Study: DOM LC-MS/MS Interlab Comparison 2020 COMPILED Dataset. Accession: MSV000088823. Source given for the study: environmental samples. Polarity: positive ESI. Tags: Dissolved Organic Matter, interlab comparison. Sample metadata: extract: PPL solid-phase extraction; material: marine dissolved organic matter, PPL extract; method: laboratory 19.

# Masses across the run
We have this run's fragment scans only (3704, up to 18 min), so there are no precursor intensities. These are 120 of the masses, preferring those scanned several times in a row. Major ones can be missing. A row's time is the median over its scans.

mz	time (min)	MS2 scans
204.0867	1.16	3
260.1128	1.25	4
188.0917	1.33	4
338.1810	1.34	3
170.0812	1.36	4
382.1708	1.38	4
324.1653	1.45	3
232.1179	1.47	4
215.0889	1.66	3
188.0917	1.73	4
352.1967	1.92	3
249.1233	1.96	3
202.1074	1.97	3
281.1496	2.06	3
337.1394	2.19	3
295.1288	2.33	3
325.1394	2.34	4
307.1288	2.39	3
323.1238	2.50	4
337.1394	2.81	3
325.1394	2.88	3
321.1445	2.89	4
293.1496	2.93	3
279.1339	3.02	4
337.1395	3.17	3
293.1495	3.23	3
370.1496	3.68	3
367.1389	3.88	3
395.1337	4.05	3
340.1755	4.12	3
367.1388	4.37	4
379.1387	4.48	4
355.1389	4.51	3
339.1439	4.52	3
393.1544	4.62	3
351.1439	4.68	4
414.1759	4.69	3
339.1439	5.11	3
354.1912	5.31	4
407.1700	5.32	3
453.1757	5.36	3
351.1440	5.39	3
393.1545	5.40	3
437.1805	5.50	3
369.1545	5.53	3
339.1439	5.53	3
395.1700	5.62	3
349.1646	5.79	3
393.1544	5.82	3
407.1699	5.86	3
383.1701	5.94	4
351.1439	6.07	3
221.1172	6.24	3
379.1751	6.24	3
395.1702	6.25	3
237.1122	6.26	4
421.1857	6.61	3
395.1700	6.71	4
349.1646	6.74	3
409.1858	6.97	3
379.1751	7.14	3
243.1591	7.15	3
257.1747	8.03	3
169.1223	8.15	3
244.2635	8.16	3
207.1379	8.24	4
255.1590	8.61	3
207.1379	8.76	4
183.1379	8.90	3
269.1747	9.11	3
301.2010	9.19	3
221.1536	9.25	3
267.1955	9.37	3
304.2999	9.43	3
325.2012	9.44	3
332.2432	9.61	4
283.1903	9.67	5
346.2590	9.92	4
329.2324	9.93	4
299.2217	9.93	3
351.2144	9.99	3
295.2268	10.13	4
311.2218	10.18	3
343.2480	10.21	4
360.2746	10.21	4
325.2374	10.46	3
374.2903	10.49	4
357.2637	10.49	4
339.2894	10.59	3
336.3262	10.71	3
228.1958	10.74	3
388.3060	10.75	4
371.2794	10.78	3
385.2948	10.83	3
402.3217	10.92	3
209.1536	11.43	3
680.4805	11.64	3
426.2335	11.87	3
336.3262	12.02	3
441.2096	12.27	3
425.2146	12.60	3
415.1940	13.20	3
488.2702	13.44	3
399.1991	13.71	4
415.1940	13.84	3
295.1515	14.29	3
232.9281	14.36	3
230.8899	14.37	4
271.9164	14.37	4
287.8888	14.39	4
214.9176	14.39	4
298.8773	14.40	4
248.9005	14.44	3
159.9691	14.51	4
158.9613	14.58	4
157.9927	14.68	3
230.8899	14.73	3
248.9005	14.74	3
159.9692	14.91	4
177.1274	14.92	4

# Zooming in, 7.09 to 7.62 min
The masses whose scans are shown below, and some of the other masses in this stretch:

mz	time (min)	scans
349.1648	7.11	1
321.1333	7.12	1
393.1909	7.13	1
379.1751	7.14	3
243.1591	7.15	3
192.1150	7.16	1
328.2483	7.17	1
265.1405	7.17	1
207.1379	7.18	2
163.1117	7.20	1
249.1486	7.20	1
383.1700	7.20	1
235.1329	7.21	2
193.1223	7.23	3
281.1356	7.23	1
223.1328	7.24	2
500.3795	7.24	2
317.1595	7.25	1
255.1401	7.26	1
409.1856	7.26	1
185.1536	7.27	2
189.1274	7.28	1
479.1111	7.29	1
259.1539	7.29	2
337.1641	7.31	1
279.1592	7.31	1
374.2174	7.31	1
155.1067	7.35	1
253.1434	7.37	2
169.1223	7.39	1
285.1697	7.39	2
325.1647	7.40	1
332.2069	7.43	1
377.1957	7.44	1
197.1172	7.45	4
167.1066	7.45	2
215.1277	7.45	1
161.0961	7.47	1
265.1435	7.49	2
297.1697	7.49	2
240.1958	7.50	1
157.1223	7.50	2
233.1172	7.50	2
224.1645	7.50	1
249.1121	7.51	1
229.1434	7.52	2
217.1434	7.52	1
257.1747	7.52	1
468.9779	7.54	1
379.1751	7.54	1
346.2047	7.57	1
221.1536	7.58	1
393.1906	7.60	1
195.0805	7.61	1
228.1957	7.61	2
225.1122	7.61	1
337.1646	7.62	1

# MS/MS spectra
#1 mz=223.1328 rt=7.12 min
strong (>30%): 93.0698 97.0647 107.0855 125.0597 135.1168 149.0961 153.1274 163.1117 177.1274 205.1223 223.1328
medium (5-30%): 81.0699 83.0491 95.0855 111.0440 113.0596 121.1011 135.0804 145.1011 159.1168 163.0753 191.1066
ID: Ion formula C13H19O3+; adduct and structure open.
Fragment ions: 81.0699 = C6H9+; 83.0491 = C5H7O+; 93.0698 = C7H9+; 95.0855 = C7H11+; 97.0647 = C6H9O+; 107.0855 = C8H11+; 111.0440 = C6H7O2+; 113.0596 = C6H9O2+; 125.0597 = C7H9O2+; 135.0804 = C9H11O+; 135.1168 = C10H15+; 145.1011 = C11H13+; 149.0961 = C10H13O+; 153.1274 = C10H17O+; 159.1168 = C12H15+; 163.0753 = C10H11O2+; 163.1117 = C11H15O+; 177.1274 = C12H17O+; 191.1066 = C12H15O2+; 205.1223 = C13H17O2+; 223.1328 = C13H19O3+ precursor

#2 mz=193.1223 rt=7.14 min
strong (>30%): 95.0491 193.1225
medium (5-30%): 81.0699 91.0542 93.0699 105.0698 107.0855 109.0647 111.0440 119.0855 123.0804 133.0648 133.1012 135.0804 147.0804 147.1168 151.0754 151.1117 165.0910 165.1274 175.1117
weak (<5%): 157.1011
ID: Ion formula C12H17O2+; adduct and structure open.
Fragment ions: 81.0699 = C6H9+; 91.0542 = C7H7+; 93.0699 = C7H9+; 95.0491 = C6H7O+; 105.0698 = C8H9+; 107.0855 = C8H11+; 109.0647 = C7H9O+; 111.0440 = C6H7O2+; 119.0855 = C9H11+; 133.0648 = C9H9O+; 133.1012 = C10H13+; 135.0804 = C9H11O+; 147.0804 = C10H11O+; 147.1168 = C11H15+; 151.0754 = C9H11O2+; 151.1117 = C10H15O+; 157.1011 = C12H13+; 165.0910 = C10H13O2+; 165.1274 = C11H17O+; 175.1117 = C12H15O+; 193.1225 = C12H17O2+ precursor

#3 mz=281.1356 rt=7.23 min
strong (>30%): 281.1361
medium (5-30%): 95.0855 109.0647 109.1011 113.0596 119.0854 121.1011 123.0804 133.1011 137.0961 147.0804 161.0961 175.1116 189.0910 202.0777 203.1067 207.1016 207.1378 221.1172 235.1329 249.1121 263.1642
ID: Likely formula C13H22O5 ([M+Na]+, ion C13H22NaO5+). This ion alone may not settle the call.
Fragment ions: 95.0855 = C7H11+; 109.0647 = C7H9O+; 109.1011 = C8H13+; 113.0596 = C6H9O2+; 119.0854 = C9H11+; 133.1011 = C10H13+; 137.0961 = C9H13O+; 147.0804 = C10H11O+; 161.0961 = C11H13O+; 175.1116 = C12H15O+; 189.0910 = C12H13O2+; 203.1067 = C13H15O2+; 207.1016 = C12H15O3+; 207.1378 = C13H19O2+; 221.1172 = C13H17O3+; 281.1361 = C13H22NaO5+ precursor

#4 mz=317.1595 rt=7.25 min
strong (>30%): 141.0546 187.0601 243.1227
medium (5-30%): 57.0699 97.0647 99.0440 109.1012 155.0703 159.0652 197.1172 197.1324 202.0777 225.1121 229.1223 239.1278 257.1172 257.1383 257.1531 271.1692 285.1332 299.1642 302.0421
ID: Likely formula C15H24O7 ([M+H]+, ion C15H25O7+).
Fragment ions: 57.0699 = C4H9+; 97.0647 = C6H9O+; 99.0440 = C5H7O2+; 109.1012 = C8H13+; 141.0546 = C7H9O3+; 155.0703 = C8H11O3+; 159.0652 = C7H11O4+; 187.0601 = C8H11O5+; 197.1172 = C11H17O3+; 225.1121 = C12H17O4+; 239.1278 = C13H19O4+; 243.1227 = C12H19O5+; 257.1383 = C13H21O5+; 285.1332 = C14H21O6+

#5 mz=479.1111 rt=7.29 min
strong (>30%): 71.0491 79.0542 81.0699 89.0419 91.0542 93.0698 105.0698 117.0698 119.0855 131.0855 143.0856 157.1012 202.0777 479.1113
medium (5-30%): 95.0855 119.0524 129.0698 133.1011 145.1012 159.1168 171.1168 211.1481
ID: Fragments with one fitting formula: 171.1168 C13H15+, 159.1168 C12H15+, 157.1012 C12H13+, 145.1012 C11H13+, 143.0856 C11H11+, 133.1011 C10H13+, 131.0855 C10H11+, 129.0698 C10H9+, 119.0855 C9H11+, 117.0698 C9H9+, 105.0698 C8H9+, 95.0855 C7H11+, 93.0698 C7H9+, 91.0542 C7H7+, 81.0699 C6H9+, 79.0542 C6H7+, 71.0491 C4H7O+. No formula scored well. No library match.

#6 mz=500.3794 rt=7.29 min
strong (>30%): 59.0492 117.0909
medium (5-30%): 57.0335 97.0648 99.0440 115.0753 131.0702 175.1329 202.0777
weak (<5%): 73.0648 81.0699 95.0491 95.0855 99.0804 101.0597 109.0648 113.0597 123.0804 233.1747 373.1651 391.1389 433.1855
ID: Tentatively PPG (8), CC(O)COC(C)COC(C)COC(C)COC(C)COC(C)COC(C)COC(C)CO (C24H50O9, [M+NH4]+).
Ranked candidates for C24H50O9 [M+NH4]+: PPG (8), CC(O)COC(C)COC(C)COC(C)COC(C)COC(C)COC(C)COC(C)CO, p=0.68; CC(O)COC(C)COC(C)COC(C)COCC(C)OCC(C)OCC(C)OCC(C)O, p=0.06; not listed, p=0.26
Fragment ions: 57.0335 = C3H5O+; 59.0492 = C3H7O+; 97.0648 = C6H9O+; 99.0440 = C5H7O2+; 113.0597 = C6H9O2+; 115.0753 = C6H11O2+; 117.0909 = C6H13O2+; 131.0702 = C6H11O3+; 175.1329 = C9H19O3+; 233.1747 = C12H25O4+

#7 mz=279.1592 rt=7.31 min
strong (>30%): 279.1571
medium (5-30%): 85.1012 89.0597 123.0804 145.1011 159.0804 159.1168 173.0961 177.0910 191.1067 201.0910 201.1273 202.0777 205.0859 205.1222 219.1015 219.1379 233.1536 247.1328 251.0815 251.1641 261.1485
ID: Mass differences fit H2O to 261.1485, CH4O to 247.1328, CH2O2 to 233.1536, C2H4O2 to 219.1379. Fragments with one fitting formula: 159.1168 C12H15+, 145.1011 C11H13+, 89.0597 C4H9O2+, 85.1012 C6H13+. No formula scored well. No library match.

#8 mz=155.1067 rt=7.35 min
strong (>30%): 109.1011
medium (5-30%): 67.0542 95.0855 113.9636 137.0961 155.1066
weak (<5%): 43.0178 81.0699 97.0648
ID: Likely formula C9H14O2 ([M+H]+, ion C9H15O2+).
Fragment ions: 67.0542 = C5H7+; 95.0855 = C7H11+; 109.1011 = C8H13+; 137.0961 = C9H13O+; 155.1066 = C9H15O2+ precursor

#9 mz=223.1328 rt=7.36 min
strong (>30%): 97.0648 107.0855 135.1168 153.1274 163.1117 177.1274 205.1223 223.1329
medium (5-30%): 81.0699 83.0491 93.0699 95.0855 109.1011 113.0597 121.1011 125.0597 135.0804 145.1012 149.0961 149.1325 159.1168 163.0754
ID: Ion formula C13H19O3+; adduct and structure open.
Fragment ions: 81.0699 = C6H9+; 83.0491 = C5H7O+; 93.0699 = C7H9+; 95.0855 = C7H11+; 97.0648 = C6H9O+; 107.0855 = C8H11+; 109.1011 = C8H13+; 113.0597 = C6H9O2+; 125.0597 = C7H9O2+; 135.0804 = C9H11O+; 135.1168 = C10H15+; 145.1012 = C11H13+; 149.0961 = C10H13O+; 149.1325 = C11H17+; 153.1274 = C10H17O+; 159.1168 = C12H15+; 163.0754 = C10H11O2+; 163.1117 = C11H15O+; 177.1274 = C12H17O+; 205.1223 = C13H17O2+; 223.1329 = C13H19O3+ precursor

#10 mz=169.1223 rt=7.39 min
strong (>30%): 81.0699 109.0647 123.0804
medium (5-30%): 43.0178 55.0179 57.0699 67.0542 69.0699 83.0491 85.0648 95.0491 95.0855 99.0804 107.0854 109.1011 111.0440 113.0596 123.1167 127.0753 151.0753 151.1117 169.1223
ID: Ion formula C10H17O2+; adduct and structure open.
Fragment ions: 43.0178 = C2H3O+; 55.0179 = C3H3O+; 57.0699 = C4H9+; 67.0542 = C5H7+; 69.0699 = C5H9+; 81.0699 = C6H9+; 83.0491 = C5H7O+; 85.0648 = C5H9O+; 95.0491 = C6H7O+; 95.0855 = C7H11+; 99.0804 = C6H11O+; 107.0854 = C8H11+; 109.0647 = C7H9O+; 109.1011 = C8H13+; 111.0440 = C6H7O2+; 113.0596 = C6H9O2+; 123.1167 = C9H15+; 127.0753 = C7H11O2+; 151.1117 = C10H15O+; 169.1223 = C10H17O2+ precursor

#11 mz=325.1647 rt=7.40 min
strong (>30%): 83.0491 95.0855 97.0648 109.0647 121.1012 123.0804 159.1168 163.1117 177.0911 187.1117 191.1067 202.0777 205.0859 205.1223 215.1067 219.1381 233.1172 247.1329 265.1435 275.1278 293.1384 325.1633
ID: Likely formula C17H24O6 ([M+H]+, ion C17H25O6+).
Fragment ions: 83.0491 = C5H7O+; 95.0855 = C7H11+; 97.0648 = C6H9O+; 109.0647 = C7H9O+; 159.1168 = C12H15+; 163.1117 = C11H15O+; 177.0911 = C11H13O2+; 187.1117 = C13H15O+; 191.1067 = C12H15O2+; 205.0859 = C12H13O3+; 205.1223 = C13H17O2+; 215.1067 = C14H15O2+; 219.1381 = C14H19O2+; 233.1172 = C14H17O3+; 247.1329 = C15H19O3+; 265.1435 = C15H21O4+; 275.1278 = C16H19O4+; 293.1384 = C16H21O5+; 325.1633 = C17H25O6+ precursor

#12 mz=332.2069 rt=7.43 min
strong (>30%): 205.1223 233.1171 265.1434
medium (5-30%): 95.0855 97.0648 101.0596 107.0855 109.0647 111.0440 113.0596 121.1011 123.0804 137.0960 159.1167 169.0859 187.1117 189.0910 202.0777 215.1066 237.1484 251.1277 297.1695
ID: Likely formula C16H26O6 ([M+NH4]+, ion C16H30NO6+).
Fragment ions: 95.0855 = C7H11+; 97.0648 = C6H9O+; 101.0596 = C5H9O2+; 107.0855 = C8H11+; 109.0647 = C7H9O+; 111.0440 = C6H7O2+; 113.0596 = C6H9O2+; 137.0960 = C9H13O+; 159.1167 = C12H15+; 169.0859 = C9H13O3+; 187.1117 = C13H15O+; 205.1223 = C13H17O2+; 215.1066 = C14H15O2+; 233.1171 = C14H17O3+; 237.1484 = C14H21O3+; 251.1277 = C14H19O4+; 265.1434 = C15H21O4+; 297.1695 = C16H25O5+

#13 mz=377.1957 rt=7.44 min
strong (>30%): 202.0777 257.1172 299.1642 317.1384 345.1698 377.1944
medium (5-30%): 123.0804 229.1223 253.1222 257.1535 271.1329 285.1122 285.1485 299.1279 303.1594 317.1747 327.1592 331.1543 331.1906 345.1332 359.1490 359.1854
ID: Likely formula C21H28O6 ([M+H]+, ion C21H29O6+).
Fragment ions: 229.1223 = C15H17O2+; 257.1172 = C16H17O3+; 257.1535 = C17H21O2+; 271.1329 = C17H19O3+; 285.1485 = C18H21O3+; 299.1279 = C18H19O4+; 299.1642 = C19H23O3+; 303.1594 = C18H23O4+; 317.1384 = C18H21O5+; 317.1747 = C19H25O4+; 327.1592 = C20H23O4+; 331.1543 = C19H23O5+; 331.1906 = C20H27O4+; 345.1698 = C20H25O5+; 359.1854 = C21H27O5+; 377.1944 = C21H29O6+ precursor

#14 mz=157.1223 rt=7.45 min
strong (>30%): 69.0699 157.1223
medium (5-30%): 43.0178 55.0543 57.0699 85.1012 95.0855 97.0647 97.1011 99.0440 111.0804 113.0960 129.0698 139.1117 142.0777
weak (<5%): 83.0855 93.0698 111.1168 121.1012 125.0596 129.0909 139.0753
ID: Likely formula C9H16O2 ([M+H]+, ion C9H17O2+).
Fragment ions: 43.0178 = C2H3O+; 55.0543 = C4H7+; 57.0699 = C4H9+; 69.0699 = C5H9+; 83.0855 = C6H11+; 85.1012 = C6H13+; 93.0698 = C7H9+; 95.0855 = C7H11+; 97.0647 = C6H9O+; 97.1011 = C7H13+; 99.0440 = C5H7O2+; 111.0804 = C7H11O+; 111.1168 = C8H15+; 113.0960 = C7H13O+; 129.0909 = C7H13O2+; 139.1117 = C9H15O+; 157.1223 = C9H17O2+ precursor

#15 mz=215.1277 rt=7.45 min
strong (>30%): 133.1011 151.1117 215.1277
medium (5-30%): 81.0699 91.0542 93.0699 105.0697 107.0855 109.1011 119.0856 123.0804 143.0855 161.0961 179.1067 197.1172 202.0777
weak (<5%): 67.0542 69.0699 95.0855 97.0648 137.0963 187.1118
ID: A weak lead: FA 11:2;O2, C11H18O4, [M+H]+.
Fragment ions: 67.0542 = C5H7+; 69.0699 = C5H9+; 81.0699 = C6H9+; 91.0542 = C7H7+; 93.0699 = C7H9+; 95.0855 = C7H11+; 97.0648 = C6H9O+; 105.0697 = C8H9+; 107.0855 = C8H11+; 109.1011 = C8H13+; 119.0856 = C9H11+; 133.1011 = C10H13+; 137.0963 = C9H13O+; 143.0855 = C11H11+; 151.1117 = C10H15O+; 161.0961 = C11H13O+; 179.1067 = C11H15O2+; 197.1172 = C11H17O3+; 215.1277 = C11H19O4+ precursor

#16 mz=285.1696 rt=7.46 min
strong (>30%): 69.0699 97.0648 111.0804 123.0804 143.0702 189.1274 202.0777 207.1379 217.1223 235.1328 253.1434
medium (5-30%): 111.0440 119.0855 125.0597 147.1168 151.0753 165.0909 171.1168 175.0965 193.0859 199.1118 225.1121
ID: Ion formula C15H25O5+; adduct and structure open.
Fragment ions: 69.0699 = C5H9+; 97.0648 = C6H9O+; 111.0440 = C6H7O2+; 111.0804 = C7H11O+; 119.0855 = C9H11+; 125.0597 = C7H9O2+; 143.0702 = C7H11O3+; 147.1168 = C11H15+; 151.0753 = C9H11O2+; 165.0909 = C10H13O2+; 171.1168 = C13H15+; 175.0965 = C8H15O4+; 189.1274 = C13H17O+; 199.1118 = C14H15O+; 207.1379 = C13H19O2+; 217.1223 = C14H17O2+; 225.1121 = C12H17O4+; 235.1328 = C14H19O3+; 253.1434 = C14H21O4+

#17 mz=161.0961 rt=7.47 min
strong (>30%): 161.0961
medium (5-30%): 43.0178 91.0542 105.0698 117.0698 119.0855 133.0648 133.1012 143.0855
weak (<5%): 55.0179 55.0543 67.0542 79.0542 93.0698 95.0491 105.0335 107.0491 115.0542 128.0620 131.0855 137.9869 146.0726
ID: Ion formula C11H13O+; adduct and structure open.
Fragment ions: 43.0178 = C2H3O+; 55.0179 = C3H3O+; 55.0543 = C4H7+; 67.0542 = C5H7+; 79.0542 = C6H7+; 91.0542 = C7H7+; 93.0698 = C7H9+; 95.0491 = C6H7O+; 105.0335 = C7H5O+; 105.0698 = C8H9+; 107.0491 = C7H7O+; 115.0542 = C9H7+; 117.0698 = C9H9+; 119.0855 = C9H11+; 128.0620 = C10H8+•; 131.0855 = C10H11+; 133.0648 = C9H9O+; 133.1012 = C10H13+; 143.0855 = C11H11+; 161.0961 = C11H13O+ precursor

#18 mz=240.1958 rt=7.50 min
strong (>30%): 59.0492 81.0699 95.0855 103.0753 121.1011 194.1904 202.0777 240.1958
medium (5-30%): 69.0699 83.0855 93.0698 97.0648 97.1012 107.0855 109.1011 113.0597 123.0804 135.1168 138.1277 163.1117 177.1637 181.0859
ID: Ion formula probably C14H26NO2+.
Fragment ions: 59.0492 = C3H7O+; 69.0699 = C5H9+; 81.0699 = C6H9+; 83.0855 = C6H11+; 93.0698 = C7H9+; 95.0855 = C7H11+; 97.0648 = C6H9O+; 97.1012 = C7H13+; 103.0753 = C5H11O2+; 107.0855 = C8H11+; 109.1011 = C8H13+; 113.0597 = C6H9O2+; 135.1168 = C10H15+; 138.1277 = C9H16N+; 163.1117 = C11H15O+; 177.1637 = C13H21+; 194.1904 = C13H24N+; 240.1958 = C14H26NO2+ precursor

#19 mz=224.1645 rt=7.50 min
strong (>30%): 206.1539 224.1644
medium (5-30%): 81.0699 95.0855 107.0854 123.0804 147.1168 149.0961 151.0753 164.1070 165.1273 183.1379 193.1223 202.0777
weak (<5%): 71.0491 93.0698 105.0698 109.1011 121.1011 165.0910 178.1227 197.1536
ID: Likely formula C13H21NO2 ([M+H]+, ion C13H22NO2+).
Fragment ions: 71.0491 = C4H7O+; 81.0699 = C6H9+; 93.0698 = C7H9+; 95.0855 = C7H11+; 105.0698 = C8H9+; 107.0854 = C8H11+; 109.1011 = C8H13+; 147.1168 = C11H15+; 149.0961 = C10H13O+; 151.0753 = C9H11O2+; 164.1070 = C10H14NO+; 165.0910 = C10H13O2+; 165.1273 = C11H17O+; 178.1227 = C11H16NO+; 183.1379 = C11H19O2+; 193.1223 = C12H17O2+; 197.1536 = C12H21O2+; 206.1539 = C13H20NO+; 224.1644 = C13H22NO2+ precursor

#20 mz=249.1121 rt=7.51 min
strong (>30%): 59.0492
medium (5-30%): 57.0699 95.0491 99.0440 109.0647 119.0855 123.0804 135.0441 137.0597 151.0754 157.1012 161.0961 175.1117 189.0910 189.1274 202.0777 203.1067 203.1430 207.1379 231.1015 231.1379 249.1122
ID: Ion formula C14H17O4+; adduct and structure open.
Fragment ions: 57.0699 = C4H9+; 59.0492 = C3H7O+; 95.0491 = C6H7O+; 99.0440 = C5H7O2+; 109.0647 = C7H9O+; 119.0855 = C9H11+; 135.0441 = C8H7O2+; 137.0597 = C8H9O2+; 151.0754 = C9H11O2+; 157.1012 = C12H13+; 161.0961 = C11H13O+; 175.1117 = C12H15O+; 189.0910 = C12H13O2+; 203.1067 = C13H15O2+; 231.1015 = C14H15O3+; 249.1122 = C14H17O4+ precursor

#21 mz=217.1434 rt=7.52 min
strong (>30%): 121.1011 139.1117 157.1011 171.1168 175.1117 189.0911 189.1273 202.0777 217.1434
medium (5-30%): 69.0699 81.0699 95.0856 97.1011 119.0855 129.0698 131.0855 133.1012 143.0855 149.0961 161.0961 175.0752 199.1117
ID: Likely formula C11H20O4 ([M+H]+, ion C11H21O4+).
Fragment ions: 69.0699 = C5H9+; 81.0699 = C6H9+; 95.0856 = C7H11+; 97.1011 = C7H13+; 119.0855 = C9H11+; 129.0698 = C10H9+; 131.0855 = C10H11+; 133.1012 = C10H13+; 139.1117 = C9H15O+; 149.0961 = C10H13O+; 217.1434 = C11H21O4+ precursor

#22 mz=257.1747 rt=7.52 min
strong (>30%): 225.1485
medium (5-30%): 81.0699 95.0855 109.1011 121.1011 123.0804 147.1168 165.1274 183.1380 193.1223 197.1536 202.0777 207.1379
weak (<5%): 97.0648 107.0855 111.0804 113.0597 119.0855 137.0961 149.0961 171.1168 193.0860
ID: Likely formula C14H24O4 ([M+H]+, ion C14H25O4+).
Fragment ions: 81.0699 = C6H9+; 95.0855 = C7H11+; 97.0648 = C6H9O+; 107.0855 = C8H11+; 109.1011 = C8H13+; 111.0804 = C7H11O+; 119.0855 = C9H11+; 137.0961 = C9H13O+; 147.1168 = C11H15+; 165.1274 = C11H17O+; 171.1168 = C13H15+; 183.1380 = C11H19O2+; 193.1223 = C12H17O2+; 197.1536 = C12H21O2+; 207.1379 = C13H19O2+; 225.1485 = C13H21O3+

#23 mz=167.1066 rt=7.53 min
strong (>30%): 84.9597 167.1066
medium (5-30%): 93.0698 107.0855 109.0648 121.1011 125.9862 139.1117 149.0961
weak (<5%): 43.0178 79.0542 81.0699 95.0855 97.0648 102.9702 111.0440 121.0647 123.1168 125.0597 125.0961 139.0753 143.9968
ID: Ion formula C10H15O2+; adduct and structure open.
Fragment ions: 43.0178 = C2H3O+; 79.0542 = C6H7+; 81.0699 = C6H9+; 93.0698 = C7H9+; 95.0855 = C7H11+; 97.0648 = C6H9O+; 107.0855 = C8H11+; 109.0648 = C7H9O+; 111.0440 = C6H7O2+; 121.0647 = C8H9O+; 123.1168 = C9H15+; 125.0597 = C7H9O2+; 125.0961 = C8H13O+; 139.0753 = C8H11O2+; 139.1117 = C9H15O+; 149.0961 = C10H13O+; 167.1066 = C10H15O2+ precursor

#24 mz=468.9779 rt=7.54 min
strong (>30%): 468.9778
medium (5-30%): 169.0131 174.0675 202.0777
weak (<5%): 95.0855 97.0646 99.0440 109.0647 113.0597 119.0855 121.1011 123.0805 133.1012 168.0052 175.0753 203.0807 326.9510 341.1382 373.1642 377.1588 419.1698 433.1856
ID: Fragments with one fitting formula: 133.1012 C10H13+, 119.0855 C9H11+, 113.0597 C6H9O2+, 109.0647 C7H9O+, 99.0440 C5H7O2+, 97.0646 C6H9O+, 95.0855 C7H11+. No formula scored well. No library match.

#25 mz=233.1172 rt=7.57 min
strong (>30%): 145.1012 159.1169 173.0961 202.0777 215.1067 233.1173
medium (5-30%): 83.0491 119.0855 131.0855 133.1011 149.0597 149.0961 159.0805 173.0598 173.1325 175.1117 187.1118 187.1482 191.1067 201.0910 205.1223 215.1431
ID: Ion formula C14H17O3+; adduct and structure open.
Fragment ions: 83.0491 = C5H7O+; 119.0855 = C9H11+; 131.0855 = C10H11+; 133.1011 = C10H13+; 145.1012 = C11H13+; 149.0597 = C9H9O2+; 149.0961 = C10H13O+; 159.0805 = C11H11O+; 159.1169 = C12H15+; 173.0598 = C11H9O2+; 173.0961 = C12H13O+; 175.1117 = C12H15O+; 187.1118 = C13H15O+; 191.1067 = C12H15O2+; 201.0910 = C13H13O2+; 205.1223 = C13H17O2+; 215.1067 = C14H15O2+; 233.1173 = C14H17O3+ precursor

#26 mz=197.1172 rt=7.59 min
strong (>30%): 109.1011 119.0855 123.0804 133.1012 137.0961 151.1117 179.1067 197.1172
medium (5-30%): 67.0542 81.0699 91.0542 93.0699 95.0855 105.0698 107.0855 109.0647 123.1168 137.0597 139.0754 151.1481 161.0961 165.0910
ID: Ion formula C11H17O3+; adduct and structure open.
Fragment ions: 67.0542 = C5H7+; 81.0699 = C6H9+; 91.0542 = C7H7+; 93.0699 = C7H9+; 95.0855 = C7H11+; 105.0698 = C8H9+; 107.0855 = C8H11+; 109.0647 = C7H9O+; 109.1011 = C8H13+; 119.0855 = C9H11+; 123.1168 = C9H15+; 133.1012 = C10H13+; 137.0597 = C8H9O2+; 137.0961 = C9H13O+; 139.0754 = C8H11O2+; 151.1117 = C10H15O+; 161.0961 = C11H13O+; 165.0910 = C10H13O2+; 179.1067 = C11H15O2+; 197.1172 = C11H17O3+ precursor

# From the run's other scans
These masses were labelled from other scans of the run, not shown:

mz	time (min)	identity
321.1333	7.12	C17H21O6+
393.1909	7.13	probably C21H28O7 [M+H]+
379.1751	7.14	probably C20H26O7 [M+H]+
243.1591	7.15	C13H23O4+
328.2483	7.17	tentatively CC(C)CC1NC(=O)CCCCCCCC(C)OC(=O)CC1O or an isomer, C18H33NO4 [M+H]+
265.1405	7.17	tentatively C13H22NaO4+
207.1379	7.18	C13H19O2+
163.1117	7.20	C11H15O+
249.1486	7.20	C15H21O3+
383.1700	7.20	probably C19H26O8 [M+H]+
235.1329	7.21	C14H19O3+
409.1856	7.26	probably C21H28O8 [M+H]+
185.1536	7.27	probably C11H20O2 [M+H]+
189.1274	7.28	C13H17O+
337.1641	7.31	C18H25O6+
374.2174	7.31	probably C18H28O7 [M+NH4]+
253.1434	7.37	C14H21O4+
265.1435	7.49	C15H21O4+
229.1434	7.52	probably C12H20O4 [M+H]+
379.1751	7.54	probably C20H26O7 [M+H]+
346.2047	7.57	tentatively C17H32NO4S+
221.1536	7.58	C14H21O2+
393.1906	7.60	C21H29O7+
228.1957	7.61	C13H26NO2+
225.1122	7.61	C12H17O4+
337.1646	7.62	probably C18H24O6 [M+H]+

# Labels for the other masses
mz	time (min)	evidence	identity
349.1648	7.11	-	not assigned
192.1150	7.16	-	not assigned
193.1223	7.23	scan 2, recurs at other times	C12H17O2+ (perhaps background, or a peak's tail)
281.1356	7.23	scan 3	probably C13H22O5 [M+Na]+
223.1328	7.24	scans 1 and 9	C13H19O3+
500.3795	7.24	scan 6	tentatively PPG (8), C24H50O9 [M+NH4]+, usually a lab contaminant
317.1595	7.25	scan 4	probably C15H24O7 [M+H]+
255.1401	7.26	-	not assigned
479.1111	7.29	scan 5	not assigned
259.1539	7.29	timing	probably [M+H]+ of the molecule that gives 281.1356 (C13H22O5)
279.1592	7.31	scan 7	not assigned
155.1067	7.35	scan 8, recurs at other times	probably C9H14O2 [M+H]+ (perhaps background, or a peak's tail)
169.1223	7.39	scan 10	C10H17O2+
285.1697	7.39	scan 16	C15H25O5+
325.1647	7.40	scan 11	probably C17H24O6 [M+H]+
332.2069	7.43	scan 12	probably C16H26O6 [M+NH4]+
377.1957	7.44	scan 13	probably C21H28O6 [M+H]+
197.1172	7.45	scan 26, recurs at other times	C11H17O3+ (perhaps background, or a peak's tail)
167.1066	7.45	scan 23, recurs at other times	C10H15O2+ (perhaps background, or a peak's tail)
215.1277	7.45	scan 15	tentatively FA 11:2;O2, C11H18O4 [M+H]+
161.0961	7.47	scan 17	C11H13O+
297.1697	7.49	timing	probably [M+H-H2O]+ of the molecule that gives 332.2069 (C16H26O6)
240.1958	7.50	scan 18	tentatively C14H26NO2+
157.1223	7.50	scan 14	probably C9H16O2 [M+H]+
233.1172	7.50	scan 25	C14H17O3+
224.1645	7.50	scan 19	probably C13H21NO2 [M+H]+
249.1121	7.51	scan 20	C14H17O4+
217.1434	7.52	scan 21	probably C11H20O4 [M+H]+
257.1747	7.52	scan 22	probably C14H24O4 [M+H]+
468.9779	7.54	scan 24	not assigned
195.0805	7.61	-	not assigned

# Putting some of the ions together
- At 7.23 min, 2 masses probably come from one molecule, C13H22O5: 281.1356 [M+Na]+ and 259.1539 [M+H]+.
- At 7.43 min, 2 masses probably come from one molecule, C16H26O6: 332.2069 [M+NH4]+ and 297.1697 [M+H-H2O]+.